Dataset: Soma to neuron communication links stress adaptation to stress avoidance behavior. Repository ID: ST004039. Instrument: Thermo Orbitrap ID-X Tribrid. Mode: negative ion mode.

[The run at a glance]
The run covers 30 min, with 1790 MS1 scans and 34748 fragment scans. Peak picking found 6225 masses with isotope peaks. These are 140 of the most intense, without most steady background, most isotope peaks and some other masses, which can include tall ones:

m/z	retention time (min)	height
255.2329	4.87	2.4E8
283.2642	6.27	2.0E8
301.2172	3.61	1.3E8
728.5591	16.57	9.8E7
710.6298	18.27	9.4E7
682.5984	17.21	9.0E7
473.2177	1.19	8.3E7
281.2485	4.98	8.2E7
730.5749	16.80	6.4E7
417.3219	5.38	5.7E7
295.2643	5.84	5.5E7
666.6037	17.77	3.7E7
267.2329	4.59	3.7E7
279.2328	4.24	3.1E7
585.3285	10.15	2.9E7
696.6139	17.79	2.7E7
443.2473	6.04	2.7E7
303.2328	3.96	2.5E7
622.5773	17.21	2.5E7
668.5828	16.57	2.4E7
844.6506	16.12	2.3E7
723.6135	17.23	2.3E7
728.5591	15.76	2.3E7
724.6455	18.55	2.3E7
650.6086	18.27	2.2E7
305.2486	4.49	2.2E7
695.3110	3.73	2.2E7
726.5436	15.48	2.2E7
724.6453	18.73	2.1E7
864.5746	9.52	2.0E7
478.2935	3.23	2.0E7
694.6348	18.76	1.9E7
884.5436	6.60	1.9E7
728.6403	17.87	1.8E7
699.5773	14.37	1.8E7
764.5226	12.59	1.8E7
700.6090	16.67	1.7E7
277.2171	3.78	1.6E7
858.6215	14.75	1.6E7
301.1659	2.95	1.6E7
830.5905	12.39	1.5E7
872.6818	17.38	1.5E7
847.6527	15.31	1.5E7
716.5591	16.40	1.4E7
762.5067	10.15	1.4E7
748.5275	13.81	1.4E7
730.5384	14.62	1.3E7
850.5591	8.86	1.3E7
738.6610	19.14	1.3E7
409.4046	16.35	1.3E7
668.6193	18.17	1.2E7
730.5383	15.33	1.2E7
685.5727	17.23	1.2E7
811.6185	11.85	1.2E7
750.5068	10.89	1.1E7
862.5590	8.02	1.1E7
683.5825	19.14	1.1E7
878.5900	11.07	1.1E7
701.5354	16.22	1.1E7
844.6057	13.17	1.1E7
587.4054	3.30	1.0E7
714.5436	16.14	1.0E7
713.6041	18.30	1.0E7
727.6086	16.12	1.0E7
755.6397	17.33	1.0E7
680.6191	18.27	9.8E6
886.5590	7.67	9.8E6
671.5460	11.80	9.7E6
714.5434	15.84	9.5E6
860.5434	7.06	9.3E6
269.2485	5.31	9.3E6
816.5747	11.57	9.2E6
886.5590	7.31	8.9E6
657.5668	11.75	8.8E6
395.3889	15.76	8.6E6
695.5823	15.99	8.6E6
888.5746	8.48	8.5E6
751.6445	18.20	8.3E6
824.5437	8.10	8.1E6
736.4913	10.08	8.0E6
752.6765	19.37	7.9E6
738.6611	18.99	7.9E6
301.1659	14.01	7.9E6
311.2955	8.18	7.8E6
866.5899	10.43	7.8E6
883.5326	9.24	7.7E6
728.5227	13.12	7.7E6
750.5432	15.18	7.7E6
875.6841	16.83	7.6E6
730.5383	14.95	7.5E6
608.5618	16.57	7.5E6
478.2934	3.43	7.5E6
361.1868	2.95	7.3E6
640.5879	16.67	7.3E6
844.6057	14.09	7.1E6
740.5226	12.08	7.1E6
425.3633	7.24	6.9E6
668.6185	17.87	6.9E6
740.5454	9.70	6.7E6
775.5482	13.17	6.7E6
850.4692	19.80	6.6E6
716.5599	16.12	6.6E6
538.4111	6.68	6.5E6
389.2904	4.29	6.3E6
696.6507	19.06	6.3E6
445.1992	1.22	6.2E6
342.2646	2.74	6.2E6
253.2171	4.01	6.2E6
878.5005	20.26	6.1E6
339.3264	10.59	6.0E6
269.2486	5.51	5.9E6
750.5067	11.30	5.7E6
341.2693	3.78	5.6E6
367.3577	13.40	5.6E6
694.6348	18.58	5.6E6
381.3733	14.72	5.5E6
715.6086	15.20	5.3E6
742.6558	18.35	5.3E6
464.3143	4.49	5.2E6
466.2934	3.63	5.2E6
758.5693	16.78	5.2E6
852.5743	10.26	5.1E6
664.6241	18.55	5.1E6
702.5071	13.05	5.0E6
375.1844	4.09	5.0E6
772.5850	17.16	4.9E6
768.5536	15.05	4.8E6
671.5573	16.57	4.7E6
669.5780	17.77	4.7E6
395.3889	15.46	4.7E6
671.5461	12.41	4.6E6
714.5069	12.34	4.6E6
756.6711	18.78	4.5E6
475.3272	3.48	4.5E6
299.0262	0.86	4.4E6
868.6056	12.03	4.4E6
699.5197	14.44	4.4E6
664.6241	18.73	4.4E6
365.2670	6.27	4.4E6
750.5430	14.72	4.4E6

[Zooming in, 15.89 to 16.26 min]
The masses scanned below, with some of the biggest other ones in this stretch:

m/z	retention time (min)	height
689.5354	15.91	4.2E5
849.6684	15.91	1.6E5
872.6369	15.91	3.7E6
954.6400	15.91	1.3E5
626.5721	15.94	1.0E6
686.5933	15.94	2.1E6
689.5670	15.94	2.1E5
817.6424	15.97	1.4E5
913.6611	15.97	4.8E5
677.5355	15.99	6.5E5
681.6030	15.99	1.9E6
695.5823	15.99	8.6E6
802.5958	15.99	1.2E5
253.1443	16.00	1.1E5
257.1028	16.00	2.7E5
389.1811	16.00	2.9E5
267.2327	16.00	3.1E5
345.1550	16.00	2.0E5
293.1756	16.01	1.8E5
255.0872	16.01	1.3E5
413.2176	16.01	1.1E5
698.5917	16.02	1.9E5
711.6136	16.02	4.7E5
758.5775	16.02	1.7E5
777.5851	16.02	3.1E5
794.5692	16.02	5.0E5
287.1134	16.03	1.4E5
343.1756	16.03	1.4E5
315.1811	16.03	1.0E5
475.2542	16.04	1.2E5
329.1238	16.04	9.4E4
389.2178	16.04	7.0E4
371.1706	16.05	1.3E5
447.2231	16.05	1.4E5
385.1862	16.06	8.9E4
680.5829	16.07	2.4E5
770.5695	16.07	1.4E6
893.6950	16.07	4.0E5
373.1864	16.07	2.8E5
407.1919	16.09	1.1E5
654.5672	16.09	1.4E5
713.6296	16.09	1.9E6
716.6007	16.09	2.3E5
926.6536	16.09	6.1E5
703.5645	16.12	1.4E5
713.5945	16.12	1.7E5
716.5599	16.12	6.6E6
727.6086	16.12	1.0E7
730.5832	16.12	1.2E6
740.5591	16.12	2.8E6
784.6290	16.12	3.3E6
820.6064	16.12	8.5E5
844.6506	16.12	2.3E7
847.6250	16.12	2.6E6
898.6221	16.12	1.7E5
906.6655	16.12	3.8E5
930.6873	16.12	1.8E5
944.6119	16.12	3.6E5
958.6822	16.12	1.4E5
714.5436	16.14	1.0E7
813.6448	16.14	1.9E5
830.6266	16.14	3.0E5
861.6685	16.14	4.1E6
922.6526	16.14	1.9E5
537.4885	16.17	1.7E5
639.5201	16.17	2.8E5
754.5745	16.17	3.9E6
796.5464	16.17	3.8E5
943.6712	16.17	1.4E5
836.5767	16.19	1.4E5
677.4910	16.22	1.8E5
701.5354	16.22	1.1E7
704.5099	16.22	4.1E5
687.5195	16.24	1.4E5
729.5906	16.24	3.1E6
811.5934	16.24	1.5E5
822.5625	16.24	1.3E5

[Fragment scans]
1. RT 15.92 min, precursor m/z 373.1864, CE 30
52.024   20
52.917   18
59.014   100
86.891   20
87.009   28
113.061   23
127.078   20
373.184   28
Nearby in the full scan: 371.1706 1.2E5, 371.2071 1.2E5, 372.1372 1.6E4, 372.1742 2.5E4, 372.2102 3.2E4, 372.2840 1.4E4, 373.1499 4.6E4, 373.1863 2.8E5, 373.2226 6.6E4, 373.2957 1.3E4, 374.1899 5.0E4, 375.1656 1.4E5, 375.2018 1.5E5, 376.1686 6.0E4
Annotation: Composition C18H29O8-; not identified further. Estimated probability 0.98.
Annotated peaks:
373.184 C18H29O8- (precursor)
113.061 C6H9O2-
87.009 C3H3O3-
59.014 C2H3O2-

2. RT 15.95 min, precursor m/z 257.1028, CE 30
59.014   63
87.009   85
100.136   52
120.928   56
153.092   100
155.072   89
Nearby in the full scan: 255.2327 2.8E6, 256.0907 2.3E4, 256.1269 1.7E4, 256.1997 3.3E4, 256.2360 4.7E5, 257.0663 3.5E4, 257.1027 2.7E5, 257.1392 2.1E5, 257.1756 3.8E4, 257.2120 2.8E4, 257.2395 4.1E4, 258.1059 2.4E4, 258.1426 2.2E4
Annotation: Composition C12H17O6-; not identified further. Estimated probability 0.98.
Annotated peaks:
155.072 C8H11O3-
153.092 C9H13O2-
87.009 C3H3O3-
59.014 C2H3O2-

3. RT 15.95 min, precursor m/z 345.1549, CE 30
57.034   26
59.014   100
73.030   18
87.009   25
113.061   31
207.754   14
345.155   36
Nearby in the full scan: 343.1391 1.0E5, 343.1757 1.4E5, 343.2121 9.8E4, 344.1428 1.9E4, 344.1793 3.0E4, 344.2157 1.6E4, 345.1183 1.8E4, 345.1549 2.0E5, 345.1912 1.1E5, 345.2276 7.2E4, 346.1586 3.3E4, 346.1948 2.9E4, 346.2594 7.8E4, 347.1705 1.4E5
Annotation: Composition C16H25O8-; not identified further. Estimated probability 0.97.
Annotated peaks:
345.155 C16H25O8- (precursor)
113.061 C6H9O2-
87.009 C3H3O3-
73.030 C3H5O2-
59.014 C2H3O2-
57.034 C3H5O-

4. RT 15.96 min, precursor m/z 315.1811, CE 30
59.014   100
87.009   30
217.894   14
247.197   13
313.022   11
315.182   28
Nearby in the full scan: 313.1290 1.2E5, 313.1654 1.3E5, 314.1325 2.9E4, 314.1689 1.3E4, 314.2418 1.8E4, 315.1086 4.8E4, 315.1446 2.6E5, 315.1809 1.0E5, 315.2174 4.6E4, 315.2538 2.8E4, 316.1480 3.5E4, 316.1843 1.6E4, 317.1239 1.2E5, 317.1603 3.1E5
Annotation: Composition C16H27O6-; not identified further. Estimated probability 0.92.
Annotated peaks:
315.182 C16H27O6- (precursor)
87.009 C3H3O3-
59.014 C2H3O2-

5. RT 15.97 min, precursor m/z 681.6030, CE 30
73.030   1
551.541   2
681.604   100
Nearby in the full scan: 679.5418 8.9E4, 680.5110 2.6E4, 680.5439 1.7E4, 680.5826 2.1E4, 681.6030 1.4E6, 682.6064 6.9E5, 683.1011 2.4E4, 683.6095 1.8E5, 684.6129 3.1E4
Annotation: Composition C42H81O6-; not identified further. Estimated probability 0.92.
Annotated peaks:
681.604 C42H81O6- (precursor)
551.541 C36H71O3-
73.030 C3H5O2-

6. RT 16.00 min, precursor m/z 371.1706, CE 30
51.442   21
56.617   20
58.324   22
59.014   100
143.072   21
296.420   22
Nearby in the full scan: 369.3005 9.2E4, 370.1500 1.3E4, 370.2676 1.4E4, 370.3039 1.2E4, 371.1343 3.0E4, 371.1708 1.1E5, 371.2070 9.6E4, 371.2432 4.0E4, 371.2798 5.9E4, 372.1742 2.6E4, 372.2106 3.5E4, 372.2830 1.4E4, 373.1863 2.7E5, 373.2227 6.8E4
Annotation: Ion formula probably C18H27O8-. This scan alone may not settle the call. Estimated probability 0.84. The spectrum may be mixed.
Annotated peaks:
143.072 C7H11O3-
59.014 C2H3O2-

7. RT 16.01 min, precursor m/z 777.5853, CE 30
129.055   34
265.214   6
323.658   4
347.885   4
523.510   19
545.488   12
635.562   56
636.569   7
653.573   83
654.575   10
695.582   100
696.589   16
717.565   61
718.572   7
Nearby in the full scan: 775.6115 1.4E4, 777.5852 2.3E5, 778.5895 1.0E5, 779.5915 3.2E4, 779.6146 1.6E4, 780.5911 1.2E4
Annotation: Mass differences fit C2H4O2 to 717.565.

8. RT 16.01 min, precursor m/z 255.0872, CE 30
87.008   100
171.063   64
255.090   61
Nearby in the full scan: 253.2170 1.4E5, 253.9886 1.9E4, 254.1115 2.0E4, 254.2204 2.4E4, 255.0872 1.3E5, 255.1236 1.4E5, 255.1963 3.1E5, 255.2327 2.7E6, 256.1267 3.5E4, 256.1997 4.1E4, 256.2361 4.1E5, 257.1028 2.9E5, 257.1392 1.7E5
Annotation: Composition C12H15O6-; not identified further. This scan alone may not settle the call. Estimated probability 0.95. The spectrum may be mixed.
Annotated peaks:
255.090 C12H15O6- (precursor)
87.008 C3H3O3-

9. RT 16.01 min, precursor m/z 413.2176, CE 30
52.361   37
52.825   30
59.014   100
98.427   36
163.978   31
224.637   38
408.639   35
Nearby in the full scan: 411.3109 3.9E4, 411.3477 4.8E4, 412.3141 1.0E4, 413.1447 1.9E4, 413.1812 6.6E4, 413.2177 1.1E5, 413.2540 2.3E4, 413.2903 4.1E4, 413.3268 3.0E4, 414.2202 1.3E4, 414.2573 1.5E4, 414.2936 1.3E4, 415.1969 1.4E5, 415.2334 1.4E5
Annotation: Ion formula probably C21H33O8-. This scan alone may not settle the call. Much of the strong signal is not assigned to this ion. The spectrum may be mixed.

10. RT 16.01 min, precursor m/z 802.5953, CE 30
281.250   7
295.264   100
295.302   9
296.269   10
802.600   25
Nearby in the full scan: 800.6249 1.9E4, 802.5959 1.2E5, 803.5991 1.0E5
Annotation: Ion formula probably C44H85NO9P-.
Annotated peaks:
802.600 C44H85NO9P- (precursor)
295.264 C19H35O2-

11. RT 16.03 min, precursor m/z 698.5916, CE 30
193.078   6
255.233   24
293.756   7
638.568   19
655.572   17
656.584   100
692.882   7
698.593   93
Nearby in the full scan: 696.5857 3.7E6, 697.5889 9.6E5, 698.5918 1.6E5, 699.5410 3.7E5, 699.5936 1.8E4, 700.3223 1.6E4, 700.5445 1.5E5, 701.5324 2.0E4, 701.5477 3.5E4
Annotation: Likely inorganic or metal-containing ion. Estimated probability 0.80.

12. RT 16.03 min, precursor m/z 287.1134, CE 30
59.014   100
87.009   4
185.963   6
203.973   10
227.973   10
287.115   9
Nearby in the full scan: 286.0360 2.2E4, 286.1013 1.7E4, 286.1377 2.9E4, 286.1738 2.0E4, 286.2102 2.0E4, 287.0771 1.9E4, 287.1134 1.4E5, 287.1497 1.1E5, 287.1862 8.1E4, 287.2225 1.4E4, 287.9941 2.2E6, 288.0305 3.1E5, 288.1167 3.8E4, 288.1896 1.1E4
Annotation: Ion formula probably C13H19O7-. Estimated probability 0.56. The spectrum may be mixed.
Annotated peaks:
287.115 C13H19O7- (precursor)
87.009 C3H3O3-
59.014 C2H3O2-

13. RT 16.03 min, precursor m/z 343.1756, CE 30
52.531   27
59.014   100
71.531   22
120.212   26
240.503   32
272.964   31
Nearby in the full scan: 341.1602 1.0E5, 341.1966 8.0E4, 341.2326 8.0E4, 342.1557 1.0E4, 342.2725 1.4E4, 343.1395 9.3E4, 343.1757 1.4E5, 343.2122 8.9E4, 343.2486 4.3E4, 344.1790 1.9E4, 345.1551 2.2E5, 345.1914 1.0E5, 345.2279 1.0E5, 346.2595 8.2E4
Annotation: Composition C17H27O7-; not identified further. This scan alone may not settle the call. Much of the strong signal is not assigned to this ion. The spectrum may be mixed.

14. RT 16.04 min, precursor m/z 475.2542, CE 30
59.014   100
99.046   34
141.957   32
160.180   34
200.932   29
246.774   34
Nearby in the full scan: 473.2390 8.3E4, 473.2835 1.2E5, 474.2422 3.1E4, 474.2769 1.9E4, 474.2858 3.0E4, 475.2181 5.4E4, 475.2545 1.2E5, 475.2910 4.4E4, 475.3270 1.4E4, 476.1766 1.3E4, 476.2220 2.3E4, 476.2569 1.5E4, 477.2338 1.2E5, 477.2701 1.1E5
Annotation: Composition C23H39O10-; not identified further. This scan alone may not settle the call. Estimated probability 0.94.
Annotated peaks:
99.046 C5H7O2-
59.014 C2H3O2-

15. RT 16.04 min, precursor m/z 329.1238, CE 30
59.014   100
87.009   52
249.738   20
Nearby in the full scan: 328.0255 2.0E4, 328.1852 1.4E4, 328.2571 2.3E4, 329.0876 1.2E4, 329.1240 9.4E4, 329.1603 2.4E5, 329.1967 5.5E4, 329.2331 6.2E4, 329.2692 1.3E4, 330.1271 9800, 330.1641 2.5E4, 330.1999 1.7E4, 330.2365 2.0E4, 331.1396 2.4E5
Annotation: Ion formula probably C15H21O8-. Estimated probability 0.80. The spectrum may be mixed.
Annotated peaks:
87.009 C3H3O3-
59.014 C2H3O2-

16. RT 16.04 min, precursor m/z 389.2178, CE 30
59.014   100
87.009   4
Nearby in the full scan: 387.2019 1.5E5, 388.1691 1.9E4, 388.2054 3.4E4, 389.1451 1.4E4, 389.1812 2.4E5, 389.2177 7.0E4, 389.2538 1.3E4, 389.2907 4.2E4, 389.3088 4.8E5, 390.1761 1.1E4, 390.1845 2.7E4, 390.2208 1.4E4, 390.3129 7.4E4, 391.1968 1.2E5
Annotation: Composition C19H33O8-; not identified further. Estimated probability 0.95. The spectrum may be mixed.
Annotated peaks:
87.009 C3H3O3-
59.014 C2H3O2-

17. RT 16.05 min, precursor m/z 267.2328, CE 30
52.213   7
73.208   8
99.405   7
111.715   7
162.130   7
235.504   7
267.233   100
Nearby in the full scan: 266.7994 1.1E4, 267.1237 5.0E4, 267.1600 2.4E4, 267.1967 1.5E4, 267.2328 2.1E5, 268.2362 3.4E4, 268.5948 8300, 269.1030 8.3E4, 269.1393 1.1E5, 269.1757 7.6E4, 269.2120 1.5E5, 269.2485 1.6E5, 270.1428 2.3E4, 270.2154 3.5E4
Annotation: Composition C17H31O2-; not identified further. May be an in-source fragment.

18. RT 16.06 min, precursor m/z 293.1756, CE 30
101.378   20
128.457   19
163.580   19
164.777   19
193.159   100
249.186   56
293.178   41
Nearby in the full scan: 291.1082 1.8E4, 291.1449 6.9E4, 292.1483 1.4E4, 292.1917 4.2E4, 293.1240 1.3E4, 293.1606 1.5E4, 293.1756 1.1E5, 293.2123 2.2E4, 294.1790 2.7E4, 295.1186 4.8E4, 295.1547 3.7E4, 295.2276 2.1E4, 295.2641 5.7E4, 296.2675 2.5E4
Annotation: Composition C17H25O4-; not identified further. This scan alone may not settle the call.

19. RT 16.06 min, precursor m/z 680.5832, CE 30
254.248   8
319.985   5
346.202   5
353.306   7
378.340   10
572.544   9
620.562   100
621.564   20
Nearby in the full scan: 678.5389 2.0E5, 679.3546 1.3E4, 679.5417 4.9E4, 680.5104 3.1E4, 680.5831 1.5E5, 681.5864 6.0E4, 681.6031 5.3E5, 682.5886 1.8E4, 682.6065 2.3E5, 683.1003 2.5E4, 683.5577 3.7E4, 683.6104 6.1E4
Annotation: C41H78NO6-; most likely C39H75NO4 as [M+CH3COO]-. No structure assigned. Estimated probability 0.94.
Annotated peaks:
620.562 C39H74NO4- (loss of C2H4O2)
353.306 C22H41O3-
254.248 C16H32NO-

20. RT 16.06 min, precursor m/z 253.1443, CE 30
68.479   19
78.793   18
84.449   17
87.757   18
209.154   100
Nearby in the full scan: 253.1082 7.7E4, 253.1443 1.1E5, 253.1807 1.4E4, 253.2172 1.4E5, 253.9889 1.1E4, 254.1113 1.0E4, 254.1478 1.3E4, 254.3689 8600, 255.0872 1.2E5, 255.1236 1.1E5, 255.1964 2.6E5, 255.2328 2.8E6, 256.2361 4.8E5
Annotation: C14H21O4-; most likely C14H22O4 as [M-H]-. No structure assigned. This scan alone may not settle the call. Estimated probability 0.74. The spectrum may be mixed.
Annotated peaks:
209.154 C13H21O2- (loss of CO2)
Chance of each structure for C14H22O4 [M-H]-:
C=C1C(=O)OC(CCCCCCCC)C1C(=O)O (0.25)
something else (0.75)

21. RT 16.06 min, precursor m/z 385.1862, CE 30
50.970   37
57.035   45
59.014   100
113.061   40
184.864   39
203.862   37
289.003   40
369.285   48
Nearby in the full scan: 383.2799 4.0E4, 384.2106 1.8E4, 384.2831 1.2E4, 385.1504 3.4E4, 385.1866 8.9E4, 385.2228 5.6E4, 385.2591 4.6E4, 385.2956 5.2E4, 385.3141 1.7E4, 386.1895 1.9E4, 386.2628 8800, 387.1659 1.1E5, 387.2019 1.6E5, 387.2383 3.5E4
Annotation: Ion formula probably C19H29O8-. The spectrum may be mixed.

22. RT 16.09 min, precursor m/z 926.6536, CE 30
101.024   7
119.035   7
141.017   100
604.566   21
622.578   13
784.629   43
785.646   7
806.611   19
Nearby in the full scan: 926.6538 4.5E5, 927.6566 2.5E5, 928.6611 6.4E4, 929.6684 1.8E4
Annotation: Unknown.

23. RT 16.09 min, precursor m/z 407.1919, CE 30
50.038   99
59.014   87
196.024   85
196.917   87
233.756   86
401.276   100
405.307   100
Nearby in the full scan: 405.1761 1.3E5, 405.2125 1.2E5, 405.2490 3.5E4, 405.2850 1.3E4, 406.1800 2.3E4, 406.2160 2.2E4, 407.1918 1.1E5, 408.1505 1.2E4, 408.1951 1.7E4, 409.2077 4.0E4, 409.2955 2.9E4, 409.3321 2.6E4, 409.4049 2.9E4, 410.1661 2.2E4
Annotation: Ion formula probably C18H31O10-. This scan alone may not settle the call. Much of the strong signal is not assigned to this ion.

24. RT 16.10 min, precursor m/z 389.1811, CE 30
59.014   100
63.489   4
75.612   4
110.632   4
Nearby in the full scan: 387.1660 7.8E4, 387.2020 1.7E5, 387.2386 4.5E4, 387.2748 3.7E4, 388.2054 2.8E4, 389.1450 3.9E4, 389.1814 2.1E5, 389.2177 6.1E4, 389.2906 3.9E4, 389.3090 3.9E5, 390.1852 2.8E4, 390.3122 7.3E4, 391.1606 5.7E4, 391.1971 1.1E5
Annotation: Composition C18H29O9-; not identified further. This scan alone may not settle the call. Estimated probability 0.96. The spectrum may be mixed.
Annotated peaks:
59.014 C2H3O2-

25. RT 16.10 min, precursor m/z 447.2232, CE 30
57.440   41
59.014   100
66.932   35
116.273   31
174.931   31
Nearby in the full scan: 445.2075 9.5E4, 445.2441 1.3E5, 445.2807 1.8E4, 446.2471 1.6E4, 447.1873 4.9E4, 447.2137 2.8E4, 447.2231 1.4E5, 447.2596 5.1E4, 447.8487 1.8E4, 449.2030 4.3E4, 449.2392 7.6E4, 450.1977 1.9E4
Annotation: Composition C21H35O10-; not identified further. This scan alone may not settle the call. Much of the strong signal is not assigned to this ion. The spectrum may be mixed.

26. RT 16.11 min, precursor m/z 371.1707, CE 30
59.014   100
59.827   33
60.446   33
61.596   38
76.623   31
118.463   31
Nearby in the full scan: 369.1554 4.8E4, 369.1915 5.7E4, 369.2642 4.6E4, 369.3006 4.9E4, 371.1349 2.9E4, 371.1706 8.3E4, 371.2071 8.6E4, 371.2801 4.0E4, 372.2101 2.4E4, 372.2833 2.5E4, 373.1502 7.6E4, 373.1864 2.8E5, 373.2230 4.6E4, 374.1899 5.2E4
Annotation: Ion formula probably C18H27O8-. This scan alone may not settle the call. Much of the strong signal is not assigned to this ion. The spectrum may be mixed.

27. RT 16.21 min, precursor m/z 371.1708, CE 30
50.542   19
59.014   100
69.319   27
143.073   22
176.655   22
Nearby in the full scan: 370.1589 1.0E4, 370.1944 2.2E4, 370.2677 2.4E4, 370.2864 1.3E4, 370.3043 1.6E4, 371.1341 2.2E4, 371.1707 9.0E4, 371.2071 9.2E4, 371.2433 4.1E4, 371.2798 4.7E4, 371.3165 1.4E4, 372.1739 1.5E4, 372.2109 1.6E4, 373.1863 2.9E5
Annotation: Ion formula probably C18H27O8-. This scan alone may not settle the call. Estimated probability 0.88. The spectrum may be mixed.
Annotated peaks:
59.014 C2H3O2-

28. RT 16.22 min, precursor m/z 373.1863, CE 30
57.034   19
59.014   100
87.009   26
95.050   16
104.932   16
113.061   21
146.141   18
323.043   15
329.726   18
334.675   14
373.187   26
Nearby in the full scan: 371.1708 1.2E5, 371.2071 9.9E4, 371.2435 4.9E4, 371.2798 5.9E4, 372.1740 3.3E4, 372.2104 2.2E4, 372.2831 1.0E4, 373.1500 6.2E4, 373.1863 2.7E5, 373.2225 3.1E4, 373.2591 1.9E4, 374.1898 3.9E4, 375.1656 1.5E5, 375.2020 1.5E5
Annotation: Composition C18H29O8-; not identified further. Estimated probability 0.98.
Annotated peaks:
373.187 C18H29O8- (precursor)
113.061 C6H9O2-
95.050 C6H7O-
87.009 C3H3O3-
59.014 C2H3O2-
57.034 C3H5O-

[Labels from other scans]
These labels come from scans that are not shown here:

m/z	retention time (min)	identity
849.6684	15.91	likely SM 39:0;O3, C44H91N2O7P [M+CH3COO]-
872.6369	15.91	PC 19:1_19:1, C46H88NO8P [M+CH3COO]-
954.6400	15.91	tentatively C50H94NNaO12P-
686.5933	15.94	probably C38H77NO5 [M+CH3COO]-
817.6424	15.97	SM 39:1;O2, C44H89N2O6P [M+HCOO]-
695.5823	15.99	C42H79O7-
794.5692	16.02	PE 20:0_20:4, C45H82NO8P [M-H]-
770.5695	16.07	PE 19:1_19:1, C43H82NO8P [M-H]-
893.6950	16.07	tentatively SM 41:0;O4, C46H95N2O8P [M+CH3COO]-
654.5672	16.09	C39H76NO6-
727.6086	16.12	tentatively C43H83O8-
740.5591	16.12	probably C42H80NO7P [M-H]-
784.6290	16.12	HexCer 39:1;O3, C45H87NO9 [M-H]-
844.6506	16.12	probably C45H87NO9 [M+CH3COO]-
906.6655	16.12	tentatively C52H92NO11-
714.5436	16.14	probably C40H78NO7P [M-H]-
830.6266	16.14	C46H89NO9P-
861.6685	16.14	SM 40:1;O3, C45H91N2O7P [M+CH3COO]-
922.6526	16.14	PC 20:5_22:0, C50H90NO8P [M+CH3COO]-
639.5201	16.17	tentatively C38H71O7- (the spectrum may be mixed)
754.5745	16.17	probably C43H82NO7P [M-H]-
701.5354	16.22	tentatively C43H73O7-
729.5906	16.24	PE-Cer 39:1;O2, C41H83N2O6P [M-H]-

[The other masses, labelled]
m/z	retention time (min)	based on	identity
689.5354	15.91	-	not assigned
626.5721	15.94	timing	probably [M-H]- of the molecule that gives 686.5933 (C38H77NO5)
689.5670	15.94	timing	probably [M+NO3]- of the molecule that gives 686.5933 (C38H77NO5)
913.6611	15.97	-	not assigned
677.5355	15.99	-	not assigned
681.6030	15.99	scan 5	C42H81O6-
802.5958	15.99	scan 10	tentatively C44H85NO9P-
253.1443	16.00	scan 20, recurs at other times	probably C14H22O4 [M-H]- (the spectrum may be mixed) (perhaps background, or a peak's tail)
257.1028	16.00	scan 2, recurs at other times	C12H17O6- (perhaps background, or a peak's tail)
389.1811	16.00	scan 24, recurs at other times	probably C18H29O9- (the spectrum may be mixed) (perhaps background, or a peak's tail)
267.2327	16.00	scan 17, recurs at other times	probably C17H31O2- (perhaps background, or a peak's tail)
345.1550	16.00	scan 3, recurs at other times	C16H25O8- (perhaps background, or a peak's tail)
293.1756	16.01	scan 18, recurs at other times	probably C17H25O4- (perhaps background, or a peak's tail)
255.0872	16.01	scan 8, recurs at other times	probably C12H15O6- (the spectrum may be mixed) (perhaps background, or a peak's tail)
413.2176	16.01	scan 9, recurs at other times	tentatively C21H33O8- (the spectrum may be mixed) (perhaps background, or a peak's tail)
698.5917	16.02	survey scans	probably an isotope peak of 695.5823
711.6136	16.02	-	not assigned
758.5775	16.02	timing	probably [M+NO3]- of the molecule that gives 695.5823 (C42H80O7)
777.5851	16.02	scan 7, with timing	probably [M-H+CH3COONa]- of the molecule that gives 695.5823 (C42H80O7)
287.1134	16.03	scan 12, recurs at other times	tentatively C13H19O7- (the spectrum may be mixed) (perhaps background, or a peak's tail)
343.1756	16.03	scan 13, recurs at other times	probably C17H27O7- (the spectrum may be mixed) (perhaps background, or a peak's tail)
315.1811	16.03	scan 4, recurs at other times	C16H27O6- (perhaps background, or a peak's tail)
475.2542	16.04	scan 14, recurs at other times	probably C23H39O10- (perhaps background, or a peak's tail)
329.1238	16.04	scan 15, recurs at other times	tentatively C15H21O8- (the spectrum may be mixed) (perhaps background, or a peak's tail)
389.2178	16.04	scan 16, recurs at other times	C19H33O8- (the spectrum may be mixed) (perhaps background, or a peak's tail)
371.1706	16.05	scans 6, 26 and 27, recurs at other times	tentatively C18H27O8- (the spectrum may be mixed) (perhaps background, or a peak's tail)
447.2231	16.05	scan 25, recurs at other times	probably C21H35O10- (the spectrum may be mixed) (perhaps background, or a peak's tail)
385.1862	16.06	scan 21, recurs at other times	tentatively C19H29O8- (the spectrum may be mixed) (perhaps background, or a peak's tail)
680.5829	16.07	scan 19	probably C39H75NO4 [M+CH3COO]-
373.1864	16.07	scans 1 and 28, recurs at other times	C18H29O8- (perhaps background, or a peak's tail)
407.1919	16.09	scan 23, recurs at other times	tentatively C18H31O10- (the spectrum may be mixed) (perhaps background, or a peak's tail)
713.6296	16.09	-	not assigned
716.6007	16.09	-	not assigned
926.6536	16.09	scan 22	not assigned
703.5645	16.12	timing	probably [M+Cl]- of the molecule that gives 727.6086 (tentatively C41H80O6)
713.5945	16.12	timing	probably [M+HCOO]- of the molecule that gives 727.6086 (tentatively C41H80O6)
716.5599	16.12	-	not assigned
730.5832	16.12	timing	probably [M+NO3]- of the molecule that gives 727.6086 (tentatively C41H80O6)
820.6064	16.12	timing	probably [M+Cl]- of the molecule that gives 784.6290 (HexCer 39:1;O3)
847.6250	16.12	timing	probably [M+NO3]- of the molecule that gives 784.6290 (HexCer 39:1;O3)
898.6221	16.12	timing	probably [M+CF3COO]- of the molecule that gives 784.6290 (HexCer 39:1;O3)
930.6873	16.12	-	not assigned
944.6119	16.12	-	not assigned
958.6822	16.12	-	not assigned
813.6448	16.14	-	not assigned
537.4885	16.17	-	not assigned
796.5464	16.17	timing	probably [M-H+CH3COONa]- of the molecule that gives 714.5436 (C40H78NO7P)
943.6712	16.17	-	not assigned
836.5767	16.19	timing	probably [M-H+CH3COONa]- of the molecule that gives 754.5745 (C43H82NO7P)
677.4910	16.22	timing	probably [M+Cl]- of the molecule that gives 701.5354 (tentatively C41H70O5)
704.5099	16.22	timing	probably [M+NO3]- of the molecule that gives 701.5354 (tentatively C41H70O5)
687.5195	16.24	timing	probably [M+HCOO]- of the molecule that gives 701.5354 (tentatively C41H70O5)
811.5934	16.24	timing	probably [M-H+CH3COONa]- of the molecule that gives 729.5906 (PE-Cer 39:1;O2)
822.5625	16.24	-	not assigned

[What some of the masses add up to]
- At 15.94 min, 3 masses probably come from one molecule, C38H77NO5: 686.5933 [M+CH3COO]-, 626.5721 [M-H]- and 689.5670 [M+NO3]-.
- At 15.99 min, 3 masses probably come from one molecule, C42H80O7: 695.5823 [M-H]-, 758.5775 [M+NO3]- and 777.5851 [M-H+CH3COONa]-.
- At 16.12 min, 4 masses probably come from one molecule, HexCer 39:1;O3 (C45H87NO9): 784.6290 [M-H]-, 820.6064 [M+Cl]-, 847.6250 [M+NO3]- and 898.6221 [M+CF3COO]-.
- At 16.12 min, 4 masses probably come from one molecule, C41H80O6: 727.6086 [M+CH3COO]-, 713.5945 [M+HCOO]-, 703.5645 [M+Cl]- and 730.5832 [M+NO3]-.
- At 16.14 min, 2 masses probably come from one molecule, C40H78NO7P: 714.5436 [M-H]- and 796.5464 [M-H+CH3COONa]-.
- At 16.17 min, 2 masses probably come from one molecule, C43H82NO7P: 754.5745 [M-H]- and 836.5767 [M-H+CH3COONa]-.
- At 16.22 min, 4 masses probably come from one molecule, C41H70O5: 701.5354 [M+CH3COO]-, 687.5195 [M+HCOO]-, 677.4910 [M+Cl]- and 704.5099 [M+NO3]-.
- At 16.24 min, 2 masses probably come from one molecule, PE-Cer 39:1;O2 (C41H83N2O6P): 729.5906 [M-H]- and 811.5934 [M-H+CH3COONa]-.